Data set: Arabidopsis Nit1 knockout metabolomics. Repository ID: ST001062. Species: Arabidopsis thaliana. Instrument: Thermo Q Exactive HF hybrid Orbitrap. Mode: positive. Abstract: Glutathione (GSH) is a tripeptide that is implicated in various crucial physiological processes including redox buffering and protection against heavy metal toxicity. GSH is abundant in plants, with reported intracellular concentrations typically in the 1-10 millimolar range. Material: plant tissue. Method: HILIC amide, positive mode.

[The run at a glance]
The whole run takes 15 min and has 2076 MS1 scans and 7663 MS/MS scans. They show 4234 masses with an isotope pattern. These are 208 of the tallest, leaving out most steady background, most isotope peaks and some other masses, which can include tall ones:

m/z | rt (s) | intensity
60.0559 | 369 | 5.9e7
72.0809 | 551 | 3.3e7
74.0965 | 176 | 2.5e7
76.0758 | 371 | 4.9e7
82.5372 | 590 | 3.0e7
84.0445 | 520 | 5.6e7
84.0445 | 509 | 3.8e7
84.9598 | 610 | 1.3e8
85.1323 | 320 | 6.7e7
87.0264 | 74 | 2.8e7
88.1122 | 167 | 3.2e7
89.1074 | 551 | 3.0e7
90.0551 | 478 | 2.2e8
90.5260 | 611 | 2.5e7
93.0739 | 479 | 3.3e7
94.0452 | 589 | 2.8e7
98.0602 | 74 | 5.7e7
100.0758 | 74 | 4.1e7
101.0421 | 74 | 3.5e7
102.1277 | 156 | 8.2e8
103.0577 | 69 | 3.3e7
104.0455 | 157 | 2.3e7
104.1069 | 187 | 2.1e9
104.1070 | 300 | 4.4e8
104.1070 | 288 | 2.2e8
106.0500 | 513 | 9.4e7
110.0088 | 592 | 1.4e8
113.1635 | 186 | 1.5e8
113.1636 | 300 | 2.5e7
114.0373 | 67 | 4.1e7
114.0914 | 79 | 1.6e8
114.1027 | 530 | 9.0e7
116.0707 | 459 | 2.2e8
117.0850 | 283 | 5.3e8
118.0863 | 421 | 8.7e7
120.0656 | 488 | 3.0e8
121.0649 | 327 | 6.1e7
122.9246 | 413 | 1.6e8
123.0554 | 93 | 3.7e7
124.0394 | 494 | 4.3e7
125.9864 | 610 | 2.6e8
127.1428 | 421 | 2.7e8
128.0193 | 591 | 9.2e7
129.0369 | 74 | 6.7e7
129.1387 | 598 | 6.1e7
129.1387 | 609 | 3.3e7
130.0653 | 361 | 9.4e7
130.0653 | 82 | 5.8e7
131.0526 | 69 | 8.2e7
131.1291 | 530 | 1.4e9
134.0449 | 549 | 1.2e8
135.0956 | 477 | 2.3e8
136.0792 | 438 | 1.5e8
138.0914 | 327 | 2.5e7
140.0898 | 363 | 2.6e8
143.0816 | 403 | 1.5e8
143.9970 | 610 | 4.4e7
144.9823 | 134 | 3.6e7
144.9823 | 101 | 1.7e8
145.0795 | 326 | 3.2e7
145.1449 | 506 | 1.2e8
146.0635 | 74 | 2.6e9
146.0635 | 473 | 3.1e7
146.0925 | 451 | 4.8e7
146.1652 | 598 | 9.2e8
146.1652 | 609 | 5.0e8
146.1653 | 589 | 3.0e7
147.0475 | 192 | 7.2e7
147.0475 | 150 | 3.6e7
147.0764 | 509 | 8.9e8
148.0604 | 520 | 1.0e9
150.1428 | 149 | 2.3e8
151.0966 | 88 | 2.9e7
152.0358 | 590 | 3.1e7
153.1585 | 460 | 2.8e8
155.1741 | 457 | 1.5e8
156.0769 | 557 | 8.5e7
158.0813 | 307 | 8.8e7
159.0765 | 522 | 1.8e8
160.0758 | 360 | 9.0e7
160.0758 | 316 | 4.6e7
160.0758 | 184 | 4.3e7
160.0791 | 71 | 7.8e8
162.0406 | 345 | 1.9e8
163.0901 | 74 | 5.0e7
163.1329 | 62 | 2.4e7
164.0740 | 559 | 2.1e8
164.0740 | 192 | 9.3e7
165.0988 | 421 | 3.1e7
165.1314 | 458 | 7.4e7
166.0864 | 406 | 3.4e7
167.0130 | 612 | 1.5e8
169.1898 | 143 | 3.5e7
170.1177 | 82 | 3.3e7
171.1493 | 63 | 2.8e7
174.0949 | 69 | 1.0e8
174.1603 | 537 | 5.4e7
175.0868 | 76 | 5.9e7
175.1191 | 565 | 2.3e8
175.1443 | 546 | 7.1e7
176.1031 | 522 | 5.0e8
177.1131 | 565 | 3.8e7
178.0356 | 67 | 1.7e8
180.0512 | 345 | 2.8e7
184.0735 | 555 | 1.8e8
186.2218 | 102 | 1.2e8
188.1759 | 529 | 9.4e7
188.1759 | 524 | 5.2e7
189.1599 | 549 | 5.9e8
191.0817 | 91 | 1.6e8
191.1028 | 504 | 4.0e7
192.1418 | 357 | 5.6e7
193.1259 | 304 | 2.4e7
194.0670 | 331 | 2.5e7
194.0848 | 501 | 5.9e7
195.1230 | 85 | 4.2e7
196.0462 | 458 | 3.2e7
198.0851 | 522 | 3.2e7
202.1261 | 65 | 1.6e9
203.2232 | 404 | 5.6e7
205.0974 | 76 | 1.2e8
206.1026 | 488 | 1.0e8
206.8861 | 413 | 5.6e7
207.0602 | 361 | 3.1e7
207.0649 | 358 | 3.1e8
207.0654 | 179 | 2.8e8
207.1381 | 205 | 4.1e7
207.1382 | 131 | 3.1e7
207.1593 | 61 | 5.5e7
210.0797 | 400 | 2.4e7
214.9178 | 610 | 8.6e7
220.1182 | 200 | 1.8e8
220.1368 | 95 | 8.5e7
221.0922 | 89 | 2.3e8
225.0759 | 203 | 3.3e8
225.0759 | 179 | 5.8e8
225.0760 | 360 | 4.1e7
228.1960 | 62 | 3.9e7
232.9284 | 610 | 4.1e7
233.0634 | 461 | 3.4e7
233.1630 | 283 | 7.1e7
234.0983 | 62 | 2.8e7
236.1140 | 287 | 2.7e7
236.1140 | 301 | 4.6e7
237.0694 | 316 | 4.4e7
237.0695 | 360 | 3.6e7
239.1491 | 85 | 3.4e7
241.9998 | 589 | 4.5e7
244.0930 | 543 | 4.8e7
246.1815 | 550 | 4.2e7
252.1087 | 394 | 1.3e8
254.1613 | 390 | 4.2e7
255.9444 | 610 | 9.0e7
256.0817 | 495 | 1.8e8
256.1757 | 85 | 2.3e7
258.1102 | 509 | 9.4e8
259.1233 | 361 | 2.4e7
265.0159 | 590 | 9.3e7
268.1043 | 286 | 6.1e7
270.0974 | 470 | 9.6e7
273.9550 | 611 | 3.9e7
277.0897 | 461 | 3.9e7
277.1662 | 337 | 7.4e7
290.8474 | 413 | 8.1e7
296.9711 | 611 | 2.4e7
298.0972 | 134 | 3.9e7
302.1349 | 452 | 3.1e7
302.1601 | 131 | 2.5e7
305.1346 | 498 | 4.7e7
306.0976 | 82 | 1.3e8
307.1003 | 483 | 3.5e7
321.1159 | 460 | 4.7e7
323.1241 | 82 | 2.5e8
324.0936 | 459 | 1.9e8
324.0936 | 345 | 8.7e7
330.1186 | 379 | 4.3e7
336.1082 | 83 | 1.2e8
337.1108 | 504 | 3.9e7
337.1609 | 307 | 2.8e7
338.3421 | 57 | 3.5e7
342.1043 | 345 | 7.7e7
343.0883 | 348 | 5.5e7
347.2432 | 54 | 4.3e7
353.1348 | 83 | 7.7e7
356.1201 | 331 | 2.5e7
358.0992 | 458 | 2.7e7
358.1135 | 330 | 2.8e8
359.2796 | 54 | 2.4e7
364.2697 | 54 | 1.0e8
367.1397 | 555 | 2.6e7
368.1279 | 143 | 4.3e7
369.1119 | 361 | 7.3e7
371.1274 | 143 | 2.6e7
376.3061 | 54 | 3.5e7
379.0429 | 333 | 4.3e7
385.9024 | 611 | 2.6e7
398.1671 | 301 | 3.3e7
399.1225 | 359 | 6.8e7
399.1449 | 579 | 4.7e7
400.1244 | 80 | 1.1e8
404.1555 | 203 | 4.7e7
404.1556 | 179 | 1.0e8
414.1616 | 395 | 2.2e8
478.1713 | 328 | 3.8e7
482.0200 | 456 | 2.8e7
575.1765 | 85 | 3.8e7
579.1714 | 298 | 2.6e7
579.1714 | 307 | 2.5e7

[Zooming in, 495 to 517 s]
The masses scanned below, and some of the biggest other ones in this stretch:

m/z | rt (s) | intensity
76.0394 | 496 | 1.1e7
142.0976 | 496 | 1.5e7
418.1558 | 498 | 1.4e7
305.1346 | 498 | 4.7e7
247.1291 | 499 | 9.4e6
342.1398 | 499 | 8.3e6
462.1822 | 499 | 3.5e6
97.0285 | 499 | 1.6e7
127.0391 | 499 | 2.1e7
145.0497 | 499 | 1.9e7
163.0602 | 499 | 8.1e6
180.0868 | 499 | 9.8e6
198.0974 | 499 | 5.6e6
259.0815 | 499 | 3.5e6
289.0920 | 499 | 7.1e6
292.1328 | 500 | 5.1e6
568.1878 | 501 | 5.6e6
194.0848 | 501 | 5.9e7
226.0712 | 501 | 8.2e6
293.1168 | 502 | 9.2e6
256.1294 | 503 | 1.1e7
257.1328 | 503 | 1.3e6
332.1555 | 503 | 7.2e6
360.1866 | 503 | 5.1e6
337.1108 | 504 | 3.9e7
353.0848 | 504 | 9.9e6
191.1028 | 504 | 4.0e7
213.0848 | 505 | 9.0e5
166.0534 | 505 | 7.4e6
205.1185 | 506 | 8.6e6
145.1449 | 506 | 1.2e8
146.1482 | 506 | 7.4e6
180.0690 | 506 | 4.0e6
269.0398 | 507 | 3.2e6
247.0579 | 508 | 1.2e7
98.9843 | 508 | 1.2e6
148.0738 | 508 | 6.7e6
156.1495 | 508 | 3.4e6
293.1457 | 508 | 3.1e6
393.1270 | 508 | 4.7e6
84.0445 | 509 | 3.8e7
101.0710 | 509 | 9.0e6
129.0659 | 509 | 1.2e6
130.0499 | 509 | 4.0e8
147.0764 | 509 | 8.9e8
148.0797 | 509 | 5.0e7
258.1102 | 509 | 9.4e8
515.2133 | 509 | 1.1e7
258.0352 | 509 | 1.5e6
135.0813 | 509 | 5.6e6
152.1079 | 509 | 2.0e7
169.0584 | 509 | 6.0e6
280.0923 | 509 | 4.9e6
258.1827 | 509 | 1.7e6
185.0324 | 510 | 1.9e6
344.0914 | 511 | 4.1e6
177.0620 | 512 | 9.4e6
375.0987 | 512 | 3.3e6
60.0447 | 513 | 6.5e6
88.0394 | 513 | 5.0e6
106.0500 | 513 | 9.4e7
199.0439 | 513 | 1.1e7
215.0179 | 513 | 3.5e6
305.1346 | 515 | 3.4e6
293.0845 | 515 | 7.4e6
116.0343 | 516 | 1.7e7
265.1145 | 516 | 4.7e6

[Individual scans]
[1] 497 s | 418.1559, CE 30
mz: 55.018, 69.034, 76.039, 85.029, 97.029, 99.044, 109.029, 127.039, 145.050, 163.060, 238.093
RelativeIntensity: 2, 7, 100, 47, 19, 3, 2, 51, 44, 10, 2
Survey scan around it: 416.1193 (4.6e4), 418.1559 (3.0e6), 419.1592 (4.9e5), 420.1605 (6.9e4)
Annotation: Composition C14H28NO13+; not identified further. Another ion of the same compound would help confirm this.
Peak formulas, by exact mass: 163.060: C6H11O5+ | 145.050: C6H9O4+ | 127.039: C6H7O3+ | 97.029: C5H5O2+ | 85.029: C4H5O2+ | 76.039: C2H6NO2+ | 69.034: C4H5O+

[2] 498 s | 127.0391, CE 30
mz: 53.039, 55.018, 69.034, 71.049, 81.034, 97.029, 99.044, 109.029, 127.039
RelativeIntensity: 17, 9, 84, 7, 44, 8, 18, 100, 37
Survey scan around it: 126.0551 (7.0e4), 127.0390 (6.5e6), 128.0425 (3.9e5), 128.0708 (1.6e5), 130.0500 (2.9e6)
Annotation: Comes out with scan 1, which has this ion among its fragments, so it may be a piece broken off in the ion source. Without that clue: Level 3: related to the [M+H-H2O]+ ion of Monomethyl glutaric acid, COC(=O)CCCC(=O)O, with -H2 (-2.0157 Da). 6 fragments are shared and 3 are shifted. That gives C6H7O3+. The scaffold is a hypothesis.
Peak formulas, by exact mass: 127.039: precursor | 109.029: C6H5O2+ (loss of H2O) | 99.044: C5H7O2+ (loss of CO) | 97.029: C5H5O2+ (loss of CH2O) | 81.034: C5H5O+ (loss of CH2O2) | 71.049: C4H7O+ (loss of C2O2) | 69.034: C4H5O+ (loss of C2H2O2) | 55.018: C3H3O+ (loss of C3H4O2) | 53.039: C4H5+ (loss of C2H2O3)

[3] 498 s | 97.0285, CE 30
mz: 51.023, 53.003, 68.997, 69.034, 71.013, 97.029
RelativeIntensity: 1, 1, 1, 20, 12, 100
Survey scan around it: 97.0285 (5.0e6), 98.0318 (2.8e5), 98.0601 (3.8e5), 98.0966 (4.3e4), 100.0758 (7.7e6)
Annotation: Comes out with scan 1, which has this ion among its fragments, so it may be a piece formed before the scan. Without that clue: Composition C5H5O2+; not identified further.
Peak formulas, by exact mass: 97.029: precursor | 71.013: C3H3O2+ (loss of C2H2) | 69.034: C4H5O+ (loss of CO) | 53.003: C3HO+ (loss of C2H4O) | 51.023: C4H3+ (loss of CH2O2)

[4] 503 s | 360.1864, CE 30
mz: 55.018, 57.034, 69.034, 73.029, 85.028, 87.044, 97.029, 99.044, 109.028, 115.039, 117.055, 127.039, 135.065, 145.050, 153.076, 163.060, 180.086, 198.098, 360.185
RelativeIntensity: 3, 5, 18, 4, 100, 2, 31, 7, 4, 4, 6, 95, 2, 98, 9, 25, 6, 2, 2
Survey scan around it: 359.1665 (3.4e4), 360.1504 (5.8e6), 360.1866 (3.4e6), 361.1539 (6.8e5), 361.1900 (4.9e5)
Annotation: C13H30NO10+; most likely C13H26O10 as [M+NH4]+. No structure assigned. The spectrum may be mixed.
Peak formulas, by exact mass: 360.185: precursor | 180.086: C6H14NO5+ (loss of C7H16O5) | 163.060: C6H11O5+ | 153.076: C5H13O5+ | 145.050: C6H9O4+ | 127.039: C6H7O3+ | 117.055: C5H9O3+ | 99.044: C5H7O2+ | 97.029: C5H5O2+ | 85.028: C4H5O2+ | 69.034: C4H5O+ | 57.034: C3H5O+

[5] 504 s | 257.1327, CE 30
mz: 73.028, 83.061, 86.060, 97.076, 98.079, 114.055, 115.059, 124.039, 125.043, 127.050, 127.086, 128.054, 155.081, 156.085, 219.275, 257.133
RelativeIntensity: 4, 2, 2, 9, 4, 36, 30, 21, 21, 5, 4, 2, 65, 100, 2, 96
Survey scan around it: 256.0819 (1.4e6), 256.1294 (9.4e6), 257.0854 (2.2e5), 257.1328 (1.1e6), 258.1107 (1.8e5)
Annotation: Composition C11H18N3O4+; not identified further. What was isolated is the M+1 isotope of that ion.

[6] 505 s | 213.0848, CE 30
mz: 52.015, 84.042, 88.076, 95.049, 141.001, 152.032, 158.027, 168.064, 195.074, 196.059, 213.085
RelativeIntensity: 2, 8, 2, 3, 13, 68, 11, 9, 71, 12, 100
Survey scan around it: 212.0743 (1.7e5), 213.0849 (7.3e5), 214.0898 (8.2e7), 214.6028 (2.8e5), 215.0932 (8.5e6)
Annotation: Neutral losses: NH3 to 196.059, H2O to 195.074, CH3NO to 168.064, C5H7NO3 to 84.042.

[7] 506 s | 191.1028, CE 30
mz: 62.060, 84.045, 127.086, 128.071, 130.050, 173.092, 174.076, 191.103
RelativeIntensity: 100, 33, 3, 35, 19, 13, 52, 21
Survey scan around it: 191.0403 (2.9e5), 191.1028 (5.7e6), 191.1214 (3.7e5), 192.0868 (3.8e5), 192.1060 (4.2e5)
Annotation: [M+H]+ of C7H14N2O4; best candidate, uncertain: n5-(2-hydroxyethyl)-l-glutamine, NC(CCC(=O)NCCO)C(=O)O. Class: Carboxylic acids and derivatives.
Candidates for C7H14N2O4 [M+H]+, with the chance of each: n5-(2-hydroxyethyl)-l-glutamine, NC(CCC(=O)NCCO)C(=O)O: 0.65 | 2-amino-5-(2-aminoethoxy)-5-oxopentanoic acid, NCCOC(=O)CCC(N)C(=O)O: 0.12 | other: 0.23
Peak formulas, by exact mass: 191.103: precursor | 174.076: C7H12NO4+ (loss of NH3) | 173.092: C7H13N2O3+ (loss of H2O) | 130.050: C5H8NO3+ (loss of C2H7NO) | 128.071: C6H10NO2+ (loss of CH5NO2) | 84.045: C4H6NO+ (loss of C3H9NO3) | 62.060: C2H8NO+ (loss of C5H7NO3)

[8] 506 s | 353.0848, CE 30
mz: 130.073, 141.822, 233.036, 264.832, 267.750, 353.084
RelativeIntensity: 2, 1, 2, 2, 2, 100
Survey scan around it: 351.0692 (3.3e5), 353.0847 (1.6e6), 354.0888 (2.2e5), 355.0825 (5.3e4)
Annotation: Composition C11H22KO10+; not identified further. Another ion of the same compound would help confirm this.

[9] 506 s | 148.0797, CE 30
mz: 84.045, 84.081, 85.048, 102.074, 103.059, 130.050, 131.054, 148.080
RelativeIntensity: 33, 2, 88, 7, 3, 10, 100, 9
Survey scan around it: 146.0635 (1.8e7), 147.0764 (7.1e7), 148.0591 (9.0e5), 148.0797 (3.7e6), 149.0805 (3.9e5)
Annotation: Neutral losses: NH3 to 131.054.

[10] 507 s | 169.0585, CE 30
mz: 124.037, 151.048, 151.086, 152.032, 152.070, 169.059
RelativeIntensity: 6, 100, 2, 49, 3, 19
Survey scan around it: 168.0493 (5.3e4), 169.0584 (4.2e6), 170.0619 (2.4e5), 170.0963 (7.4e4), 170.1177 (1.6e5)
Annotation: Glutamine, NC(=O)CCC(N)C(=O)O; C5H10N2O3, [M+Na]+. No standard was run.
Candidates for C5H10N2O3 [M+Na]+, with the chance of each: Glutamine, NC(=O)CCC(N)C(=O)O: 0.94 | other: 0.06
Peak formulas, by exact mass: 169.059: precursor | 152.032: C5H7NNaO3+ (loss of NH3) | 151.048: C5H8N2NaO2+ (loss of H2O) | 124.037: C4H7NNaO2+ (loss of CH3NO)

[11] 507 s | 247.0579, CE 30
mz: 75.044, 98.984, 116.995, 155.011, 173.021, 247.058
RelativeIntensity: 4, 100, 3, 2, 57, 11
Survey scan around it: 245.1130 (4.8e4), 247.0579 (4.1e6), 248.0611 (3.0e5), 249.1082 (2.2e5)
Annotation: Likely glycero-3-phospho-(1'-glycerol), O=P(O)(OCC(O)CO)OCC(O)CO (C6H15O8P, [M+H]+).
Candidates for C6H15O8P [M+H]+, with the chance of each: glycero-3-phospho-(1'-glycerol), O=P(O)(OCC(O)CO)OCC(O)CO: 0.72 | O=P(O)(OCC(O)CO)OC(CO)CO: 0.04 | other: 0.24
Peak formulas, by exact mass: 247.058: precursor | 173.021: C3H10O6P+ (loss of C3H6O2) | 98.984: H4O4P+ (loss of C6H12O4)

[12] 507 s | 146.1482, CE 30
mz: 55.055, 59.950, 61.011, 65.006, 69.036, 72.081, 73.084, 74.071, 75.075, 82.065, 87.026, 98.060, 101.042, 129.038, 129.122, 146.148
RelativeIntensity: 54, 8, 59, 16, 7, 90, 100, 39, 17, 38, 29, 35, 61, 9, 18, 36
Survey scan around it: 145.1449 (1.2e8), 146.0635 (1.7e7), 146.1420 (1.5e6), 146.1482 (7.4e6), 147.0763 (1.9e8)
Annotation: Composition C6H17N4+; not identified further. What was isolated is the M+1 isotope of that ion. The spectrum may be mixed.

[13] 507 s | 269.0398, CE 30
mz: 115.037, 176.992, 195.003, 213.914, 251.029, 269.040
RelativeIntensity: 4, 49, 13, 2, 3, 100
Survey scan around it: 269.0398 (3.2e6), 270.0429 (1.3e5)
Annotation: Comes out with scan 11, and the two masses fit one molecule, C6H15O8P, as [M+H]+ there and [M+Na]+ here. [M+Na]+ of C6H15O8P; best candidate, uncertain: glycero-3-phospho-(1'-glycerol), O=P(O)(OCC(O)CO)OCC(O)CO.
Candidates for C6H15O8P [M+Na]+, with the chance of each: glycero-3-phospho-(1'-glycerol), O=P(O)(OCC(O)CO)OCC(O)CO: 0.51 | bis(1,3-dihydroxypropan-2-yl) hydrogen phosphate, O=P(O)(OC(CO)CO)OC(CO)CO: 0.07 | O=P(O)(OCC(O)CO)OC(CO)CO: 0.04 | other: 0.38
Peak formulas, by exact mass: 269.040: precursor | 251.029: C6H13NaO7P+ (loss of H2O) | 195.003: C3H9NaO6P+ (loss of C3H6O2) | 176.992: C3H7NaO5P+ (loss of C3H8O3) | 115.037: C3H8NaO3+ (loss of C3H7O5P)

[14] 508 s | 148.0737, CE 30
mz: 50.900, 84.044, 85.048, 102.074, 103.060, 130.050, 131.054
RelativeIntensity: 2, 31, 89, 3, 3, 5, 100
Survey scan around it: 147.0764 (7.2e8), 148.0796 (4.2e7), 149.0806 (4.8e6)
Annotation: Small ions: 84.044 C4H6NO+. Often a marker: 84.044 (glutamate or glutamine fragment); isomers are possible. The spectrum may be mixed.

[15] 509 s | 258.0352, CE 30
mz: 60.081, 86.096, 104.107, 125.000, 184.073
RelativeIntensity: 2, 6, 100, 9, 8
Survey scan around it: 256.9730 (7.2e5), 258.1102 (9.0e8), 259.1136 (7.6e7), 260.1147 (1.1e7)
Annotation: Unassigned. The spectrum may be mixed.

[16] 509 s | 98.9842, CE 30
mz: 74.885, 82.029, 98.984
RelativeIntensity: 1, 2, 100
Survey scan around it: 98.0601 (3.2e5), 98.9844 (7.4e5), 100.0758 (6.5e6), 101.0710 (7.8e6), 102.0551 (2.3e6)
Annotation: Appears at about the same time as scan 11, which has this ion among its fragments, so it may be a piece broken off in the ion source. From this scan alone: Composition H4O4P+; not identified further. May be an in-source fragment.

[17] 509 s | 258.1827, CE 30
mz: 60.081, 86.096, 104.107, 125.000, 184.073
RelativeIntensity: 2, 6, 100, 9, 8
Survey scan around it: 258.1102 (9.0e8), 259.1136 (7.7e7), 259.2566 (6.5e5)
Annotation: Small ions: 104.107 C5H14NO+, 86.096 C5H12N+. Often a marker: 104.107 (choline); isomers are possible. The spectrum may be mixed.

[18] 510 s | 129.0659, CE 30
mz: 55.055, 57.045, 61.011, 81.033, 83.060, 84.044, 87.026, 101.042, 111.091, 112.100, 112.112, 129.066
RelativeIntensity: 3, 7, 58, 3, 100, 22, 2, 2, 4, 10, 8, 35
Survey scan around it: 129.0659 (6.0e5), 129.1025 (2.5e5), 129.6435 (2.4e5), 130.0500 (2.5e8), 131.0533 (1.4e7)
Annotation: C5H9N2O2+; most likely C5H8N2O2 as [M+H]+. No structure assigned.
Candidates for C5H8N2O2 [M+H]+, with the chance of each: 2-Amino-4-cyanobutanoic acid, N#CCCC(N)C(=O)O: 0.13 | 5-amino-3,4-dihydro-2H-pyrrole-2-carboxylic acid, NC1=NC(C(=O)O)CC1: 0.10 | N=C1CNC(C(=O)O)C1 (in silico): 0.07 | other: 0.70
Peak formulas, by exact mass: 129.066: precursor | 84.044: C4H6NO+ (loss of CH3NO) | 83.060: C4H7N2+ (loss of CH2O2) | 57.045: C2H5N2+ (loss of C3H4O2)

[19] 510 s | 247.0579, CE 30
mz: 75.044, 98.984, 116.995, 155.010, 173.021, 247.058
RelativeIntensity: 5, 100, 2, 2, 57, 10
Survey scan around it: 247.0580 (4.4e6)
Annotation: Likely glycero-3-phospho-(1'-glycerol), O=P(O)(OCC(O)CO)OCC(O)CO (C6H15O8P, [M+H]+).
Candidates for C6H15O8P [M+H]+, with the chance of each: glycero-3-phospho-(1'-glycerol), O=P(O)(OCC(O)CO)OCC(O)CO: 0.72 | O=P(O)(OCC(O)CO)OC(CO)CO: 0.04 | other: 0.24
Peak formulas, by exact mass: 247.058: precursor | 173.021: C3H10O6P+ (loss of C3H6O2) | 98.984: H4O4P+ (loss of C6H12O4) | 75.044: C3H7O2+ (loss of C3H9O6P)

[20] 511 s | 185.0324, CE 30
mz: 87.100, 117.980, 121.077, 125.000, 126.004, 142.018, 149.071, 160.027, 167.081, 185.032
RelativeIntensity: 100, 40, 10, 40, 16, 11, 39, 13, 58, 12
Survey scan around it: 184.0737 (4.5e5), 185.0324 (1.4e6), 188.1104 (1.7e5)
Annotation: Comes out with scan 10, and together they fit one molecule, C5H10N2O3, as [M+Na]+ there and [M+K]+ here. Without that clue: Unknown.

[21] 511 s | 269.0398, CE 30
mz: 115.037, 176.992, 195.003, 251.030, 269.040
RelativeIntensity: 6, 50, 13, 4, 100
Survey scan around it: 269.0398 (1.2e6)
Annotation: Elutes with scan 11, and together they fit one molecule, C6H15O8P, as [M+H]+ there and [M+Na]+ here. [M+Na]+ of C6H15O8P; best candidate, uncertain: glycero-3-phospho-(1'-glycerol), O=P(O)(OCC(O)CO)OCC(O)CO.
Candidates for C6H15O8P [M+Na]+, with the chance of each: glycero-3-phospho-(1'-glycerol), O=P(O)(OCC(O)CO)OCC(O)CO: 0.51 | bis(1,3-dihydroxypropan-2-yl) hydrogen phosphate, O=P(O)(OC(CO)CO)OC(CO)CO: 0.07 | O=P(O)(OCC(O)CO)OC(CO)CO: 0.04 | other: 0.38
Peak formulas, by exact mass: 269.040: precursor | 251.030: C6H13NaO7P+ (loss of H2O) | 195.003: C3H9NaO6P+ (loss of C3H6O2) | 176.992: C3H7NaO5P+ (loss of C3H8O3) | 115.037: C3H8NaO3+ (loss of C3H7O5P)

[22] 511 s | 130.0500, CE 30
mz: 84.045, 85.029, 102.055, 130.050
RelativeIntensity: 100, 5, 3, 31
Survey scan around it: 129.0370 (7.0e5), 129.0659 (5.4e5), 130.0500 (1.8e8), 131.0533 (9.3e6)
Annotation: Composition C5H8NO3+; not identified further.
Peak formulas, by exact mass: 130.050: precursor | 85.029: C4H5O2+ (loss of CH3NO) | 84.045: C4H6NO+ (loss of CH2O2)

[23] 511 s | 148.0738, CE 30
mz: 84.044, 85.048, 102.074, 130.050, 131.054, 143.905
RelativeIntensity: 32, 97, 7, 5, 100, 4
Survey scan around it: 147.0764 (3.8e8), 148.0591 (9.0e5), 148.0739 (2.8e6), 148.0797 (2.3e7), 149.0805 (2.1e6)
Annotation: Small ions: 84.044 C4H6NO+. Often a marker: 84.044 (glutamate or glutamine fragment); isomers are possible. The spectrum may be mixed.

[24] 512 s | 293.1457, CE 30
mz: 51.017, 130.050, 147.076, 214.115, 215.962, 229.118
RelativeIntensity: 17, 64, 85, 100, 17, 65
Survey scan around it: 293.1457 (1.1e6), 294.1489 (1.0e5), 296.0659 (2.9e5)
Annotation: Appears at about the same time as scan 10, and together they fit one molecule, C5H10N2O3, as [M+Na]+ there and [2M+H]+ here. The ion is then C10H21N4O6+.

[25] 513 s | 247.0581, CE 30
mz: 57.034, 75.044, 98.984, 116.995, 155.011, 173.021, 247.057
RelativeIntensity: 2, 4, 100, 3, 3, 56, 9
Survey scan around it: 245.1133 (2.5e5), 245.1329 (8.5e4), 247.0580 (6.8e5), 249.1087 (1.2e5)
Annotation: Likely glycero-3-phospho-(1'-glycerol), O=P(O)(OCC(O)CO)OCC(O)CO (C6H15O8P, [M+H]+).
Candidates for C6H15O8P [M+H]+, with the chance of each: glycero-3-phospho-(1'-glycerol), O=P(O)(OCC(O)CO)OCC(O)CO: 0.72 | O=P(O)(OCC(O)CO)OC(CO)CO: 0.04 | other: 0.24
Peak formulas, by exact mass: 247.057: precursor | 173.021: C3H10O6P+ (loss of C3H6O2) | 98.984: H4O4P+ (loss of C6H12O4) | 75.044: C3H7O2+ (loss of C3H9O6P)

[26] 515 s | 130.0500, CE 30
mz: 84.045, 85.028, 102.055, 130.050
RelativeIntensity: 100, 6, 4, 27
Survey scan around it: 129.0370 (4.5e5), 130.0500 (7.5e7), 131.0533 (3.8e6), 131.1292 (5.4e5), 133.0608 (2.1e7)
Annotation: Composition C5H8NO3+; not identified further.
Peak formulas, by exact mass: 130.050: precursor | 85.028: C4H5O2+ (loss of CH3NO) | 84.045: C4H6NO+ (loss of CH2O2)

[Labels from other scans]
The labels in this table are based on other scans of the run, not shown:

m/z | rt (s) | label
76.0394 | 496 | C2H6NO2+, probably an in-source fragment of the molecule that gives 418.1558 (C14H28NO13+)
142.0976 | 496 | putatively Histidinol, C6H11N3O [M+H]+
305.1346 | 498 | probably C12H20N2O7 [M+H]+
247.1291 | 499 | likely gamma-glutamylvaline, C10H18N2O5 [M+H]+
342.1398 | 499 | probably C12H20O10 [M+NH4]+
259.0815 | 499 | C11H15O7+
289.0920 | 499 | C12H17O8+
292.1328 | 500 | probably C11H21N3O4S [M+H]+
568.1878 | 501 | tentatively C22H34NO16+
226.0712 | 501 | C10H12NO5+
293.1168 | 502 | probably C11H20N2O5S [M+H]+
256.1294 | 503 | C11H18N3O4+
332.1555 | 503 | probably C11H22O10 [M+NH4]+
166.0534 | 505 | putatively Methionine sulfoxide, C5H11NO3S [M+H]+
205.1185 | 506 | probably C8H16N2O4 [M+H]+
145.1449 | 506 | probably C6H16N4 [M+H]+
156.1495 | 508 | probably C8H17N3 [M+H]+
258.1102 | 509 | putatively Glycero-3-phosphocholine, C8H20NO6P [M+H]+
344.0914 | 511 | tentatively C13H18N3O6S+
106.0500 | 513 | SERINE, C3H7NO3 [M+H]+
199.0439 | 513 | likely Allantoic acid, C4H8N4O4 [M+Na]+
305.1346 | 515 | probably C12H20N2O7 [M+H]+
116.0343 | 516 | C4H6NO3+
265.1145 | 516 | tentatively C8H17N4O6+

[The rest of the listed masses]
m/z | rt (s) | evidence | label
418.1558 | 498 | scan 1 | probably C14H28NO13+
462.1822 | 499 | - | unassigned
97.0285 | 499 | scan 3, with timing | C5H5O2+, probably an in-source fragment of the molecule that gives 418.1558 (C14H28NO13+)
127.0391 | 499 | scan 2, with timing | C6H7O3+, probably an in-source fragment of the molecule that gives 418.1558 (C14H28NO13+)
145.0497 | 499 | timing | probably an in-source fragment of the molecule that gives 418.1558 (C14H28NO13+)
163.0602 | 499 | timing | probably an in-source fragment of the molecule that gives 418.1558 (C14H28NO13+)
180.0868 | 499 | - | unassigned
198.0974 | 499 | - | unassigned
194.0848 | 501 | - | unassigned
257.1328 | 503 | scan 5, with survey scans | probably an isotope peak of 256.1294
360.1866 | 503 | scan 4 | probably C13H26O10 [M+NH4]+ (the spectrum may be mixed)
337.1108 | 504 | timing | probably [M+Na]+ of the molecule that gives 332.1555 (C11H22O10)
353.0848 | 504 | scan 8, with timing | probably [M+K]+ of the molecule that gives 332.1555 (C11H22O10)
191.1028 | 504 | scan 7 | tentatively n5-(2-hydroxyethyl)-l-glutamine, C7H14N2O4 [M+H]+
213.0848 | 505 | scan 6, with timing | probably [M+Na]+ of the molecule that gives 191.1028 (tentatively n5-(2-hydroxyethyl)-l-glutamine)
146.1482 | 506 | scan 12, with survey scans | probably an isotope peak of 145.1449
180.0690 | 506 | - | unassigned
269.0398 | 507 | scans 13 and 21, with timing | probably [M+Na]+ of the molecule that gives 247.0579 (likely glycero-3-phospho-(1'-glycerol))
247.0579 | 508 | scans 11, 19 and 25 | likely glycero-3-phospho-(1'-glycerol), C6H15O8P [M+H]+
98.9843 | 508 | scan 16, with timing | H4O4P+, probably an in-source fragment of the molecule that gives 247.0579 (likely glycero-3-phospho-(1'-glycerol))
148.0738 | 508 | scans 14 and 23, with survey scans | probably an isotope peak of 147.0764
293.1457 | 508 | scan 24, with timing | probably [2M+H]+ of the molecule that gives 169.0584 (Glutamine)
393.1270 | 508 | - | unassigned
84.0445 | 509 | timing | probably an in-source fragment of the molecule that gives 130.0499 (C5H8NO3+)
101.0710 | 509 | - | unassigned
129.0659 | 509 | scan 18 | probably C5H8N2O2 [M+H]+
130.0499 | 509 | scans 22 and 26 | C5H8NO3+
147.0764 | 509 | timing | probably [M+H]+ of the molecule that gives 169.0584 (Glutamine)
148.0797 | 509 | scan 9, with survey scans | probably an isotope peak of 147.0764
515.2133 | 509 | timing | probably [2M+H]+ of the molecule that gives 258.1102 (putatively Glycero-3-phosphocholine)
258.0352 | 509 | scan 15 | unassigned
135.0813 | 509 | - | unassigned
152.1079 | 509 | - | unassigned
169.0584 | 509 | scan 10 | Glutamine, C5H10N2O3 [M+Na]+
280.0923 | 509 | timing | probably [M+Na]+ of the molecule that gives 258.1102 (putatively Glycero-3-phosphocholine)
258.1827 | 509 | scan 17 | unassigned
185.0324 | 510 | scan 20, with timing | probably [M+K]+ of the molecule that gives 169.0584 (Glutamine)
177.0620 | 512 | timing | probably [M+H]+ of the molecule that gives 199.0439 (likely Allantoic acid)
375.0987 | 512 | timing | probably [2M+Na]+ of the molecule that gives 199.0439 (likely Allantoic acid)
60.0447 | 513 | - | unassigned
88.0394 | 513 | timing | probably [M+H-H2O]+ of the molecule that gives 106.0500 (SERINE)
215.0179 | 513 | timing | probably [M+K]+ of the molecule that gives 199.0439 (likely Allantoic acid)
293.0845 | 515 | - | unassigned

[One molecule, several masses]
- At 503 s, 3 masses probably come from one molecule, C11H22O10: 332.1555 [M+NH4]+, 337.1108 [M+Na]+ and 353.0848 [M+K]+.
- At 504 s, 2 masses probably come from one molecule, tentatively n5-(2-hydroxyethyl)-l-glutamine (C7H14N2O4): 191.1028 [M+H]+ and 213.0848 [M+Na]+.
- At 508 s, 3 masses probably come from one molecule, likely glycero-3-phospho-(1'-glycerol) (C6H15O8P): 247.0579 [M+H]+, 269.0398 [M+Na]+ and 98.9843 fragment.
- At 509 s, 3 masses probably come from one molecule, putatively Glycero-3-phosphocholine (C8H20NO6P): 258.1102 [M+H]+, 280.0923 [M+Na]+ and 515.2133 [2M+H]+.
- At 509 s, 4 masses probably come from one molecule, Glutamine (C5H10N2O3): 169.0584 [M+Na]+, 147.0764 [M+H]+, 185.0324 [M+K]+ and 293.1457 [2M+H]+.
- At 513 s, 2 masses probably come from one molecule, SERINE (C3H7NO3): 106.0500 [M+H]+ and 88.0394 [M+H-H2O]+.
- At 513 s, 4 masses probably come from one molecule, likely Allantoic acid (C4H8N4O4): 199.0439 [M+Na]+, 177.0620 [M+H]+, 215.0179 [M+K]+ and 375.0987 [2M+Na]+.